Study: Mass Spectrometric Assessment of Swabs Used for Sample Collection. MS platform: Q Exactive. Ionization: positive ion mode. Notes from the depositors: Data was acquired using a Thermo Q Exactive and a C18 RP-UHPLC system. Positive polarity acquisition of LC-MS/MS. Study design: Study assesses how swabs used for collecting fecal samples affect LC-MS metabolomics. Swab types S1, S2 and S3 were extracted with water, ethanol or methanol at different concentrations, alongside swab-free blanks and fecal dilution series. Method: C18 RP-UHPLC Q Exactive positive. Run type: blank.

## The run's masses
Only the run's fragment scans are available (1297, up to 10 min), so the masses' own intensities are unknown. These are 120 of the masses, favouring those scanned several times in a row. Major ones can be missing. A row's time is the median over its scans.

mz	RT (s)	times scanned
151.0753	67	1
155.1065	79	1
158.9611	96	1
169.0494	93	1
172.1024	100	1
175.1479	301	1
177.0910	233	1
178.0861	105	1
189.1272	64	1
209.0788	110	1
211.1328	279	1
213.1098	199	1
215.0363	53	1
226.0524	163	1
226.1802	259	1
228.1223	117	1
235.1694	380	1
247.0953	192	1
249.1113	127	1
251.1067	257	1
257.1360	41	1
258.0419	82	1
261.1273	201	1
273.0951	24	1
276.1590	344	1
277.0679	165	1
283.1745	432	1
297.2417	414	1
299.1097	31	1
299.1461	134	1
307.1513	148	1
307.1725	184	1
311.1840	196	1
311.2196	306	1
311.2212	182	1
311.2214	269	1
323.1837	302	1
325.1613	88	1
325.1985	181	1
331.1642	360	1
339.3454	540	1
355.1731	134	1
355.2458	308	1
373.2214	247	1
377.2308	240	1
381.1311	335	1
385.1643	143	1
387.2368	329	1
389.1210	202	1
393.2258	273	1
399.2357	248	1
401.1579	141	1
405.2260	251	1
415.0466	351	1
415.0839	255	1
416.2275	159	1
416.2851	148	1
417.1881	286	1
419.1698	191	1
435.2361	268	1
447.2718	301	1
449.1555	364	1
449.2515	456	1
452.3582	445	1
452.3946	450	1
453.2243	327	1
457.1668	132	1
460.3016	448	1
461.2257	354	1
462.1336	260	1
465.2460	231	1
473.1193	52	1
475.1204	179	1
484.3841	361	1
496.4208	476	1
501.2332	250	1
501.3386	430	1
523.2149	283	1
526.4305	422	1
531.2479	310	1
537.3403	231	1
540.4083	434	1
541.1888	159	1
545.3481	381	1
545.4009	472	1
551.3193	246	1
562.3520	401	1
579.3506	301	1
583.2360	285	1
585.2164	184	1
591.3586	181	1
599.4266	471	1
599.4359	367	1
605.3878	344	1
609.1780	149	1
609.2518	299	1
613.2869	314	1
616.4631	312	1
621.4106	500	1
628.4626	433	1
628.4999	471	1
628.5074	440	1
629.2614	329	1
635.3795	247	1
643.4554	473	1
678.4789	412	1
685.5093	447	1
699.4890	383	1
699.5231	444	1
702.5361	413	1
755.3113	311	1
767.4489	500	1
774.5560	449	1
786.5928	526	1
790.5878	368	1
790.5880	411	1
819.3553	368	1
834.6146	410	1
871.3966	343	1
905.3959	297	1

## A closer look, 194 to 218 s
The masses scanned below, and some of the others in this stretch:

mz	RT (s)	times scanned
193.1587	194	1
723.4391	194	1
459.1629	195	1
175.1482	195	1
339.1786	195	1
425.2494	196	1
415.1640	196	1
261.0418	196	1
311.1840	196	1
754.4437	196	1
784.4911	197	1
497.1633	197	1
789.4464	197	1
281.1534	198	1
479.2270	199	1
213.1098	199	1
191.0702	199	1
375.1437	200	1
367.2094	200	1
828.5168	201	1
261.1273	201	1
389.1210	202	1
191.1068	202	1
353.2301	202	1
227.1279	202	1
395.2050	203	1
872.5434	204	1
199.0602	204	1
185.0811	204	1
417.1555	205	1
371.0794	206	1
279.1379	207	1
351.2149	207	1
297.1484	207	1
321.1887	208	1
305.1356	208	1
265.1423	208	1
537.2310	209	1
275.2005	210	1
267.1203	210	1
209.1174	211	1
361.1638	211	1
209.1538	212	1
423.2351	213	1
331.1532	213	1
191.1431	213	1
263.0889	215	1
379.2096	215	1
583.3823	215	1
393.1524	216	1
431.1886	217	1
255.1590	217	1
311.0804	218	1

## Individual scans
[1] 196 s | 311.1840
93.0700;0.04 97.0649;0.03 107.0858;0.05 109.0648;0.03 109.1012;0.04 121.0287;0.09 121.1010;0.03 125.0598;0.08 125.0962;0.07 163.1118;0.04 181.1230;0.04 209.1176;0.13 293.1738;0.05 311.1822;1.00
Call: Neutral losses: H2O to 293.1738. Tentative formulas, best first: C17H27O5+, score 0.86. Under C17H27O5+: fragment formulas: 293.1738 C17H25O4+, 209.1176 C12H17O3+, 181.1230 C11H17O2+, 163.1118 C11H15O+, 125.0962 C8H13O+, 125.0598 C7H9O2+, 121.1010 C9H13+, 121.0287 C7H5O2+, 109.1012 C8H13+, 109.0648 C7H9O+, 107.0858 C8H11+, 97.0649 C6H9O+, 93.0700 C7H9+. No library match. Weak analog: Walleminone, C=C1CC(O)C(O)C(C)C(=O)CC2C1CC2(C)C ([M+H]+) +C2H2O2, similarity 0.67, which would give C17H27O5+.

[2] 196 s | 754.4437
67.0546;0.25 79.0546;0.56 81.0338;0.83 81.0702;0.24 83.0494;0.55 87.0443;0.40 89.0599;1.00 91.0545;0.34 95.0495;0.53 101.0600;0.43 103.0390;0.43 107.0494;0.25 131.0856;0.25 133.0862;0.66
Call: By mass alone: 133.0862 C6H13O3+, 131.0856 C10H11+, 107.0494 C7H7O+, 103.0390 C4H7O3+, 101.0600 C5H9O2+, 95.0495 C6H7O+, 91.0545 C7H7+, 89.0599 C4H9O2+, 87.0443 C4H7O2+, 83.0494 C5H7O+, 81.0702 C6H9+, 81.0338 C5H5O+, 79.0546 C6H7+, 67.0546 C5H7+. Often a marker: 133.0862 (polyethylene glycol unit), 91.0545 (benzyl or tropylium), 89.0599 (polyethylene glycol unit); isomers are possible. Tentative formulas, best first: C32H68NO18+, score 0.12. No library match.

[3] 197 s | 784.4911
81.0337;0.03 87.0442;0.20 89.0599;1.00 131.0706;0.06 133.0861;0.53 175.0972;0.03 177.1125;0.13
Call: Likely HO-PEG17-OH, OCCOCCOCCOCCOCCOCCOCCOCCOCCOCCOCCOCCOCCOCCOCCOCCOCCO (C34H70O18, [M+NH4]+). Estimated probability 0.87. Likely class: Organooxygen compounds.
Possible structures for C34H70O18 [M+NH4]+ (probability): HO-PEG17-OH, OCCOCCOCCOCCOCCOCCOCCOCCOCCOCCOCCOCCOCCOCCOCCOCCOCCO: 0.87 | not listed: 0.13
Peak assignments: 87.0442: C4H7O2+ | 89.0599: C4H9O2+ (*CCOCCO) | 131.0706: C6H11O3+ | 133.0861: C6H13O3+ (*CCOCCOCCO) | 177.1125: C8H17O4+ (*CCOCCOCCOCCO)

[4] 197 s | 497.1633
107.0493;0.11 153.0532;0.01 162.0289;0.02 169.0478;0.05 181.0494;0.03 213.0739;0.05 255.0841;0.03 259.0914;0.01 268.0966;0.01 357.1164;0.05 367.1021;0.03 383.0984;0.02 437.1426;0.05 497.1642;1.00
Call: Likely formula C21H30O12 ([M+Na]+, ion C21H30NaO12+). Estimated probability 0.97.
Peak assignments: 107.0493: C7H7O+ | 153.0532: C6H10NaO3+ | 162.0289: C7H7NaO3+• | 169.0478: C6H10NaO4+ | 181.0494: C9H9O4+ | 213.0739: C8H14NaO5+ | 255.0841: C10H16NaO6+ | 357.1164: C14H22NaO9+ | 367.1021: C17H19O9+ | 383.0984: C17H19O10+ | 437.1426: C19H26NaO10+ (loss of C2H4O2) | 497.1642: C21H30NaO12+ precursor

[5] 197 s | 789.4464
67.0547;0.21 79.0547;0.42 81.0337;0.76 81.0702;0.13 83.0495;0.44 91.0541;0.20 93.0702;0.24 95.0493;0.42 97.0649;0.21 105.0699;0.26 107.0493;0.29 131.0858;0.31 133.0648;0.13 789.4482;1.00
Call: Comes out with scan 3, and the two masses fit one molecule, C34H70O18, as [M+NH4]+ there and [M+Na]+ here. Likely HO-PEG17-OH, OCCOCCOCCOCCOCCOCCOCCOCCOCCOCCOCCOCCOCCOCCOCCOCCOCCO (C34H70O18, [M+Na]+). Estimated probability 0.78. Likely class: Organooxygen compounds. This ion alone may not settle the call.
Peak assignments: 67.0547: C5H7+ | 79.0547: C6H7+ | 81.0337: C5H5O+ | 81.0702: C6H9+ | 83.0495: C5H7O+ | 91.0541: C7H7+ | 93.0702: C7H9+ | 95.0493: C6H7O+ | 97.0649: C6H9O+ | 105.0699: C8H9+ | 107.0493: C7H7O+ | 131.0858: C10H11+ | 133.0648: C9H9O+ | 789.4482: C34H70NaO18+ precursor

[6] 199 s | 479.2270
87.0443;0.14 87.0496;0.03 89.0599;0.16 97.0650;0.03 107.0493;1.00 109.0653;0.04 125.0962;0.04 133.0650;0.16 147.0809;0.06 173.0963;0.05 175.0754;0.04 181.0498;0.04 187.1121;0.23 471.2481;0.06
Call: Likely formula C25H34O9 ([M+H]+, ion C25H35O9+). Estimated probability 0.94.
Peak assignments: 87.0443: C4H7O2+ | 89.0599: C4H9O2+ | 107.0493: C7H7O+ | 125.0962: C8H13O+ | 133.0650: C9H9O+ | 147.0809: C10H11O+ | 173.0963: C12H13O+ | 175.0754: C11H11O2+ | 187.1121: C13H15O+

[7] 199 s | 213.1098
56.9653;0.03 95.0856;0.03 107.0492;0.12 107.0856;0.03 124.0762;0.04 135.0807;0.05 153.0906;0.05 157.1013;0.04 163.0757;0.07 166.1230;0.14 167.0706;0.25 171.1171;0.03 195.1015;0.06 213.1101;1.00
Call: No confident formula. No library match.

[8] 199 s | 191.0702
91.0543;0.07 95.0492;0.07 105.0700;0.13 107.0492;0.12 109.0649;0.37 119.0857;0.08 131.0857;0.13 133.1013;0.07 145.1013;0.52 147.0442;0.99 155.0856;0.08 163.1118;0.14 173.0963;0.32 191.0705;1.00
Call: The ion is C11H11O3+. Estimated probability 1.00.
Peak assignments: 91.0543: C7H7+ | 95.0492: C6H7O+ (loss of C5H4O2) | 105.0700: C8H9+ (loss of C3H2O3) | 107.0492: C7H7O+ (loss of C4H4O2) | 109.0649: C7H9O+ (loss of C4H2O2) | 119.0857: C9H11+ (loss of C2O3) | 147.0442: C9H7O2+ (loss of C2H4O) | 191.0705: C11H11O3+ precursor

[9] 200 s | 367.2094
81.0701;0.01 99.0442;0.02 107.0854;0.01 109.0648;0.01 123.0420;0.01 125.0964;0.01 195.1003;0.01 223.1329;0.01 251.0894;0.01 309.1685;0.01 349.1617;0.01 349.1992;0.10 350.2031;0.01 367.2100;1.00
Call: Likely formula C18H32O6 ([M+Na]+, ion C18H32NaO6+). Estimated probability 0.87.
Possible structures for C18H32O6 [M+Na]+ (probability): delta14-9-PhytoF, CCC(O)C=CC(O)C1CC(O)C(CCCCCCCC(=O)O)O1: 0.09 | delta10-13-PhytoF, CCC1OC(C(O)C=CC(O)CCCCCCCC(=O)O)CC1O: 0.05 | FA 18:2+4O, CCC(O)C1CC(O)C(C=CC(O)CCCCCCCC(=O)O)O1: 0.04 | delta14-10-PhytoF, CCC(O)C=CC1OC(C(O)CCCCCCCC(=O)O)CC1O: 0.03 | not listed: 0.79
Peak assignments: 81.0701: C6H9+ | 99.0442: C5H7O2+ | 107.0854: C8H11+ | 109.0648: C7H9O+ | 123.0420: C5H8NaO2+ | 125.0964: C8H13O+ | 195.1003: C9H16NaO3+ | 223.1329: C13H19O3+ | 251.0894: C11H16NaO5+ | 309.1685: C15H26NaO5+ (loss of C3H6O) | 349.1992: C18H30NaO5+ (loss of H2O) | 367.2100: C18H32NaO6+ precursor

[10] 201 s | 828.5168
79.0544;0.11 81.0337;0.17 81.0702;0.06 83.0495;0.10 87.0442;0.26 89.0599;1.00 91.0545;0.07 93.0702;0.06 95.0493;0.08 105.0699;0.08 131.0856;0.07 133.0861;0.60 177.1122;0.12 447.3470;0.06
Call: [M+NH4]+ of C36H74O19; best candidate, uncertain: OCCOCCOCCOCCOCCOCCOCCOCCOCCOCCOCCOCCOCCOCCOCCOCCOCCOCCO. Estimated probability 0.65. Likely class: Organooxygen compounds.
Possible structures for C36H74O19 [M+NH4]+ (probability): OCCOCCOCCOCCOCCOCCOCCOCCOCCOCCOCCOCCOCCOCCOCCOCCOCCOCCO: 0.65 | not listed: 0.35
Peak assignments: 79.0544: C6H7+ | 81.0337: C5H5O+ | 81.0702: C6H9+ | 83.0495: C5H7O+ | 87.0442: C4H7O2+ | 89.0599: C4H9O2+ | 91.0545: C7H7+ | 93.0702: C7H9+ | 95.0493: C6H7O+ | 105.0699: C8H9+ | 131.0856: C10H11+ | 133.0861: C6H13O3+ | 177.1122: C8H17O4+ | 447.3470: C28H47O4+

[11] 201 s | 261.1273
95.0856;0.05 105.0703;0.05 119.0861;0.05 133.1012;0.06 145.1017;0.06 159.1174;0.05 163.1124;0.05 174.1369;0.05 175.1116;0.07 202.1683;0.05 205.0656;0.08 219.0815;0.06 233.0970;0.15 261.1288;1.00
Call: The ion is C19H17O+. Estimated probability 0.96.
Peak assignments: 95.0856: C7H11+ | 105.0703: C8H9+ | 119.0861: C9H11+ | 145.1017: C11H13+ | 205.0656: C15H9O+ (loss of C4H8) | 219.0815: C16H11O+ (loss of C3H6) | 233.0970: C17H13O+ (loss of C2H4) | 261.1288: C19H17O+ precursor

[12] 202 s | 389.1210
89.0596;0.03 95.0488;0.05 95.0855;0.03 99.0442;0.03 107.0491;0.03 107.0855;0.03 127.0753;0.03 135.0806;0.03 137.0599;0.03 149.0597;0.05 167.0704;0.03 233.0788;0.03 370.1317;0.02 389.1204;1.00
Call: By mass alone: 135.0806 C9H11O+, 107.0855 C8H11+, 107.0491 C7H7O+, 99.0442 C5H7O2+, 95.0855 C7H11+, 89.0596 C4H9O2+. Often a marker: 89.0596 (polyethylene glycol unit); isomers are possible. Tentative formulas, best first: C20H21O8+, score 0.15. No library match.

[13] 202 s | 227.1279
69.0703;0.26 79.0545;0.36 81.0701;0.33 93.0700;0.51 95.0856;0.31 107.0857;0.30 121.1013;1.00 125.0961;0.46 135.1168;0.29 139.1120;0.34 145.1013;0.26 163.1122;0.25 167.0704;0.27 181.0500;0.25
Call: Neutral losses: CH2O2 + H2O to 163.1122, C5H8O4 to 95.0856, C6H10O4 to 81.0701. By mass alone: 163.1122 C11H15O+, 139.1120 C9H15O+, 135.1168 C10H15+, 125.0961 C8H13O+, 121.1013 C9H13+, 107.0857 C8H11+, 95.0856 C7H11+, 93.0700 C7H9+, 81.0701 C6H9+, 79.0545 C6H7+, 69.0703 C5H9+. No confident formula. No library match.

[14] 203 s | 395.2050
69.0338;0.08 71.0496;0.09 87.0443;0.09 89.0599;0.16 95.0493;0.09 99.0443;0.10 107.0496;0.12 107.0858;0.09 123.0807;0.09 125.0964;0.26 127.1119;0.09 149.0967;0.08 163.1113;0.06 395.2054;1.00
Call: Best formula C21H30O7 as [M+H]+; not identified further.
Peak assignments: 69.0338: C4H5O+ | 71.0496: C4H7O+ | 87.0443: C4H7O2+ | 89.0599: C4H9O2+ | 95.0493: C6H7O+ | 99.0443: C5H7O2+ | 107.0496: C7H7O+ | 107.0858: C8H11+ | 123.0807: C8H11O+ | 125.0964: C8H13O+ | 127.1119: C8H15O+ | 149.0967: C10H13O+ | 163.1113: C11H15O+ | 395.2054: C21H31O7+ precursor

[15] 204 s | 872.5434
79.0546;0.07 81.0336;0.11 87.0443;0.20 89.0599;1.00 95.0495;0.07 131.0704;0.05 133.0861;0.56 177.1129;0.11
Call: Likely OCCOCCOCCOCCOCCOCCOCCOCCOCCOCCOCCOCCOCCOCCOCCOCCOCCOCCOCCO (C38H78O20, [M+NH4]+). Estimated probability 0.71. Likely class: Organooxygen compounds.
Possible structures for C38H78O20 [M+NH4]+ (probability): OCCOCCOCCOCCOCCOCCOCCOCCOCCOCCOCCOCCOCCOCCOCCOCCOCCOCCOCCO: 0.71 | not listed: 0.29
Peak assignments: 79.0546: C6H7+ | 81.0336: C5H5O+ | 87.0443: C4H7O2+ | 89.0599: C4H9O2+ (*CCOCCO) | 95.0495: C6H7O+ | 131.0704: C6H11O3+ | 133.0861: C6H13O3+ (*CCOCCOCCO) | 177.1129: C8H17O4+ (*CCOCCOCCOCCO)

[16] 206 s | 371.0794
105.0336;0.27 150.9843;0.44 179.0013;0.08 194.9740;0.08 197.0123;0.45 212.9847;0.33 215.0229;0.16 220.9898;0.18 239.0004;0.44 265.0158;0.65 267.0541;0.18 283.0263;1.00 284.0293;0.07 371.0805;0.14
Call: Formula only (level 4): ion C16H19O8S+; adduct uncertain.
Peak assignments: 105.0336: C7H5O+ | 179.0013: C5H7O5S+ | 197.0123: C5H9O6S+ | 212.9847: C8H5O5S+ | 215.0229: C5H11O7S+ | 239.0004: C10H7O5S+ | 265.0158: C12H9O5S+ | 267.0541: C9H15O7S+ | 283.0263: C12H11O6S+ (loss of C4H8O2) | 371.0805: C16H19O8S+ precursor

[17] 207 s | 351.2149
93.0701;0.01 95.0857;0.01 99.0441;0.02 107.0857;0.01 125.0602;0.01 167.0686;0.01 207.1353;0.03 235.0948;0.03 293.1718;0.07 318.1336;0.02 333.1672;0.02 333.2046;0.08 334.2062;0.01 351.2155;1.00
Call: Likely formula C18H32O5 ([M+Na]+, ion C18H32NaO5+). Estimated probability 0.89.
Peak assignments: 93.0701: C7H9+ | 95.0857: C7H11+ | 99.0441: C5H7O2+ | 107.0857: C8H11+ | 125.0602: C7H9O2+ | 167.0686: C7H12NaO3+ | 207.1353: C11H20NaO2+ | 235.0948: C11H16NaO4+ | 293.1718: C15H26NaO4+ (loss of C3H6O) | 333.2046: C18H30NaO4+ (loss of H2O) | 351.2155: C18H32NaO5+ precursor

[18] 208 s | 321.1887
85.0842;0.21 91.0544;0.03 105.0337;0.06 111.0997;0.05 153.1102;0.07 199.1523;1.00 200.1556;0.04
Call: Tentative formulas, best first: C19H29O2S+, score 0.25. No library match.

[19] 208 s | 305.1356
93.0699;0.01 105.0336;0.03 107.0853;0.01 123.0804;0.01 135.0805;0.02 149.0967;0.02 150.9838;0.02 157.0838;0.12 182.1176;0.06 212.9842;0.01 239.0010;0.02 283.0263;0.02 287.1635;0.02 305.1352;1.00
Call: Likely formula C15H22O5 ([M+Na]+, ion C15H22NaO5+). Estimated probability 0.73.
Peak assignments: 93.0699: C7H9+ | 105.0336: C7H5O+ | 107.0853: C8H11+ | 123.0804: C8H11O+ | 135.0805: C9H11O+ | 149.0967: C10H13O+ | 157.0838: C6H14NaO3+ | 305.1352: C15H22NaO5+ precursor

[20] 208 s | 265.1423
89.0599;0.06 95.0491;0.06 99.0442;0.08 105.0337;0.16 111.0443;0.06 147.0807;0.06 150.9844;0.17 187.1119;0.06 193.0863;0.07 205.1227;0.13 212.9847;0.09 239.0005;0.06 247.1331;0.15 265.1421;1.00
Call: The ion is C15H21O4+. This scan alone may not settle the call. Estimated probability 0.96.
Peak assignments: 95.0491: C6H7O+ | 99.0442: C5H7O2+ | 105.0337: C7H5O+ | 111.0443: C6H7O2+ | 147.0807: C10H11O+ | 187.1119: C13H15O+ (loss of C2H6O3) | 193.0863: C11H13O3+ (loss of C4H8O) | 205.1227: C13H17O2+ (loss of C2H4O2) | 247.1331: C15H19O3+ (loss of H2O) | 265.1421: C15H21O4+ precursor

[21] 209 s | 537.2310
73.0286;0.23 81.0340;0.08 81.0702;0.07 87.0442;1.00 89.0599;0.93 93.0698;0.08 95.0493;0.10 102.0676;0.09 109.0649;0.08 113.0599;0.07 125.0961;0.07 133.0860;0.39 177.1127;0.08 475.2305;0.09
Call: By mass alone: 133.0860 C6H13O3+, 125.0961 C8H13O+, 113.0599 C6H9O2+, 109.0649 C7H9O+, 95.0493 C6H7O+, 93.0698 C7H9+, 89.0599 C4H9O2+, 87.0442 C4H7O2+, 81.0702 C6H9+, 81.0340 C5H5O+, 73.0286 C3H5O2+. Often a marker: 133.0860 (polyethylene glycol unit), 89.0599 (polyethylene glycol unit); isomers are possible. No confident formula. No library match.

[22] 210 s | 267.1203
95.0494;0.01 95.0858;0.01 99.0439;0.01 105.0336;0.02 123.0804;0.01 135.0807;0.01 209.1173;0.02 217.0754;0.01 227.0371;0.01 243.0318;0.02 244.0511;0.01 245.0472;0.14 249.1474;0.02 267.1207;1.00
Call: Ion formula probably C12H20NaO5+. This ion alone may not settle the call.

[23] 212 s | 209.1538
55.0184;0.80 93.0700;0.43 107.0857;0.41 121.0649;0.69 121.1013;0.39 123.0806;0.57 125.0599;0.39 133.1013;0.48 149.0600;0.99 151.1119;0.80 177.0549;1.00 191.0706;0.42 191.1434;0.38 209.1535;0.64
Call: The ion is C13H21O2+. Estimated probability 1.00.
Peak assignments: 55.0184: C3H3O+ | 93.0700: C7H9+ | 107.0857: C8H11+ | 121.0649: C8H9O+ (loss of C5H12O) | 121.1013: C9H13+ (loss of C4H8O2) | 123.0806: C8H11O+ (loss of C5H10O) | 125.0599: C7H9O2+ (loss of C6H12) | 133.1013: C10H13+ (loss of C3H8O2) | 151.1119: C10H15O+ (loss of C3H6O) | 191.1434: C13H19O+ (loss of H2O) | 209.1535: C13H21O2+ precursor

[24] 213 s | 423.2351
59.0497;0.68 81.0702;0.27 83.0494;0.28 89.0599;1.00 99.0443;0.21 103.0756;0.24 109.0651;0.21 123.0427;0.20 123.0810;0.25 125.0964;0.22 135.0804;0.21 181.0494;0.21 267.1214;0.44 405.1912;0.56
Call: By mass alone: 135.0804 C9H11O+, 125.0964 C8H13O+, 123.0810 C8H11O+, 109.0651 C7H9O+, 103.0756 C5H11O2+, 99.0443 C5H7O2+, 89.0599 C4H9O2+, 83.0494 C5H7O+, 81.0702 C6H9+, 59.0497 C3H7O+. Often a marker: 89.0599 (polyethylene glycol unit); isomers are possible. No confident formula. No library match.

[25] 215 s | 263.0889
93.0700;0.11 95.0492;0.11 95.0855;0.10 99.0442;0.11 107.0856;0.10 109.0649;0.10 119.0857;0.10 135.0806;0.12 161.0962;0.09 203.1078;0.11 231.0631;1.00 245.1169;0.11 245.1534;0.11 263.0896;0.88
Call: Likely formula C12H16O5 ([M+Na]+, ion C12H16NaO5+). Estimated probability 0.96.
Peak assignments: 93.0700: C7H9+ | 95.0492: C6H7O+ | 95.0855: C7H11+ | 99.0442: C5H7O2+ | 107.0856: C8H11+ | 109.0649: C7H9O+ | 119.0857: C9H11+ | 135.0806: C9H11O+ | 161.0962: C11H13O+ | 231.0631: C11H12NaO4+ (loss of CH4O) | 263.0896: C12H16NaO5+ precursor

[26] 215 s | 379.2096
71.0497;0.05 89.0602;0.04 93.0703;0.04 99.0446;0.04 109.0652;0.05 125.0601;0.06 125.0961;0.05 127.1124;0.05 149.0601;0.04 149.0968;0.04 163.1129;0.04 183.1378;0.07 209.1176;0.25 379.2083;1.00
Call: By mass alone: 149.0968 C10H13O+, 127.1124 C8H15O+, 125.0961 C8H13O+, 125.0601 C7H9O2+, 109.0652 C7H9O+, 99.0446 C5H7O2+, 93.0703 C7H9+, 89.0602 C4H9O2+, 71.0497 C4H7O+. No confident formula. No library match.

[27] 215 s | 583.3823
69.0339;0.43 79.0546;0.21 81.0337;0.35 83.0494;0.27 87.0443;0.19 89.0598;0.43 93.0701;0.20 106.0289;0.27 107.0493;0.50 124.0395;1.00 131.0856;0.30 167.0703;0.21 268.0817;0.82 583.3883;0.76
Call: By mass alone: 131.0856 C10H11+, 124.0395 C6H6NO2+, 107.0493 C7H7O+, 93.0701 C7H9+, 89.0598 C4H9O2+, 87.0443 C4H7O2+, 83.0494 C5H7O+, 81.0337 C5H5O+, 79.0546 C6H7+, 69.0339 C4H5O+. Often a marker: 89.0598 (polyethylene glycol unit); isomers are possible. No confident formula. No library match.

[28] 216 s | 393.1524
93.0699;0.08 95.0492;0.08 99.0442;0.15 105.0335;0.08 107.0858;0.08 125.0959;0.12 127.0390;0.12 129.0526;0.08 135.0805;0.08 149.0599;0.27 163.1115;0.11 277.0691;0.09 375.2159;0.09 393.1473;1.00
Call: By mass alone: 135.0805 C9H11O+, 127.0390 C6H7O3+, 107.0858 C8H11+, 99.0442 C5H7O2+, 95.0492 C6H7O+, 93.0699 C7H9+. Tentative formulas, best first: C18H26NaO8+, score 0.13. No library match.

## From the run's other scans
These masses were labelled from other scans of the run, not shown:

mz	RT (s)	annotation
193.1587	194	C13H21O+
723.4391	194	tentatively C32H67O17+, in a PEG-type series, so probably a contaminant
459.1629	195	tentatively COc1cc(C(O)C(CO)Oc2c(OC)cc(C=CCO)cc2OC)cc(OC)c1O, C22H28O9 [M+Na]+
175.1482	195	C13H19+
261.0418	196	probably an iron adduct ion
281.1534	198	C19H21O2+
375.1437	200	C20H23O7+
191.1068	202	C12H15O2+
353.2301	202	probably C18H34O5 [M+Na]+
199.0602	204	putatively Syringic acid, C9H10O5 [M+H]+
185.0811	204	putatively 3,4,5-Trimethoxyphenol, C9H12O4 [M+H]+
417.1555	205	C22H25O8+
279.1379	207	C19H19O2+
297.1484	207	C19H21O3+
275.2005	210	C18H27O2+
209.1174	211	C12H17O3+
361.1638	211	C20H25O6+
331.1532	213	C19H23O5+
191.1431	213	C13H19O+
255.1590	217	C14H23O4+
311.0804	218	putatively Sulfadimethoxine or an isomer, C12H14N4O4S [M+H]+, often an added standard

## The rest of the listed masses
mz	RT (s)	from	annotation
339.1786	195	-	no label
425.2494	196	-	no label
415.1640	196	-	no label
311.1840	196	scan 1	no label
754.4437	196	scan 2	no label
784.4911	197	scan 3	likely HO-PEG17-OH, C34H70O18 [M+NH4]+, usually a lab contaminant
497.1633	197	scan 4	probably C21H30O12 [M+Na]+
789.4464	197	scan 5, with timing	probably [M+Na]+ of the molecule that gives 784.4911 (likely HO-PEG17-OH), usually a lab contaminant
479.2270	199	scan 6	probably C25H34O9 [M+H]+
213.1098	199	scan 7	no label
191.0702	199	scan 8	C11H11O3+
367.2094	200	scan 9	probably C18H32O6 [M+Na]+
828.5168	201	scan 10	tentatively OCCOCCOCCOCCOCCOCCOCCOCCOCCOCCOCCOCCOCCOCCOCCOCCOCCOCCO, C36H74O19 [M+NH4]+, usually a lab contaminant
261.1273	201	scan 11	C19H17O+
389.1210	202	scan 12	no label
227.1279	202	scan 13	no label
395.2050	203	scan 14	probably C21H30O7 [M+H]+
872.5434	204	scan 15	likely OCCOCCOCCOCCOCCOCCOCCOCCOCCOCCOCCOCCOCCOCCOCCOCCOCCOCCOCCO, C38H78O20 [M+NH4]+, usually a lab contaminant
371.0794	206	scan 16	C16H19O8S+
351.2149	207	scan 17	probably C18H32O5 [M+Na]+
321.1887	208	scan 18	no label
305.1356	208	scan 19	probably C15H22O5 [M+Na]+
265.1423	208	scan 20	probably C15H21O4+
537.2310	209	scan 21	no label
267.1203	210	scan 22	tentatively C12H20NaO5+
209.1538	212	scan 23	C13H21O2+
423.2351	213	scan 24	no label
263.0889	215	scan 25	probably C12H16O5 [M+Na]+
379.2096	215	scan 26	no label
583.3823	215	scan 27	no label
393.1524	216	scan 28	no label
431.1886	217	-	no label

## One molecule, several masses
- At 197 s, 2 masses probably come from one molecule, likely HO-PEG17-OH (C34H70O18), usually a lab contaminant: 784.4911 [M+NH4]+ and 789.4464 [M+Na]+.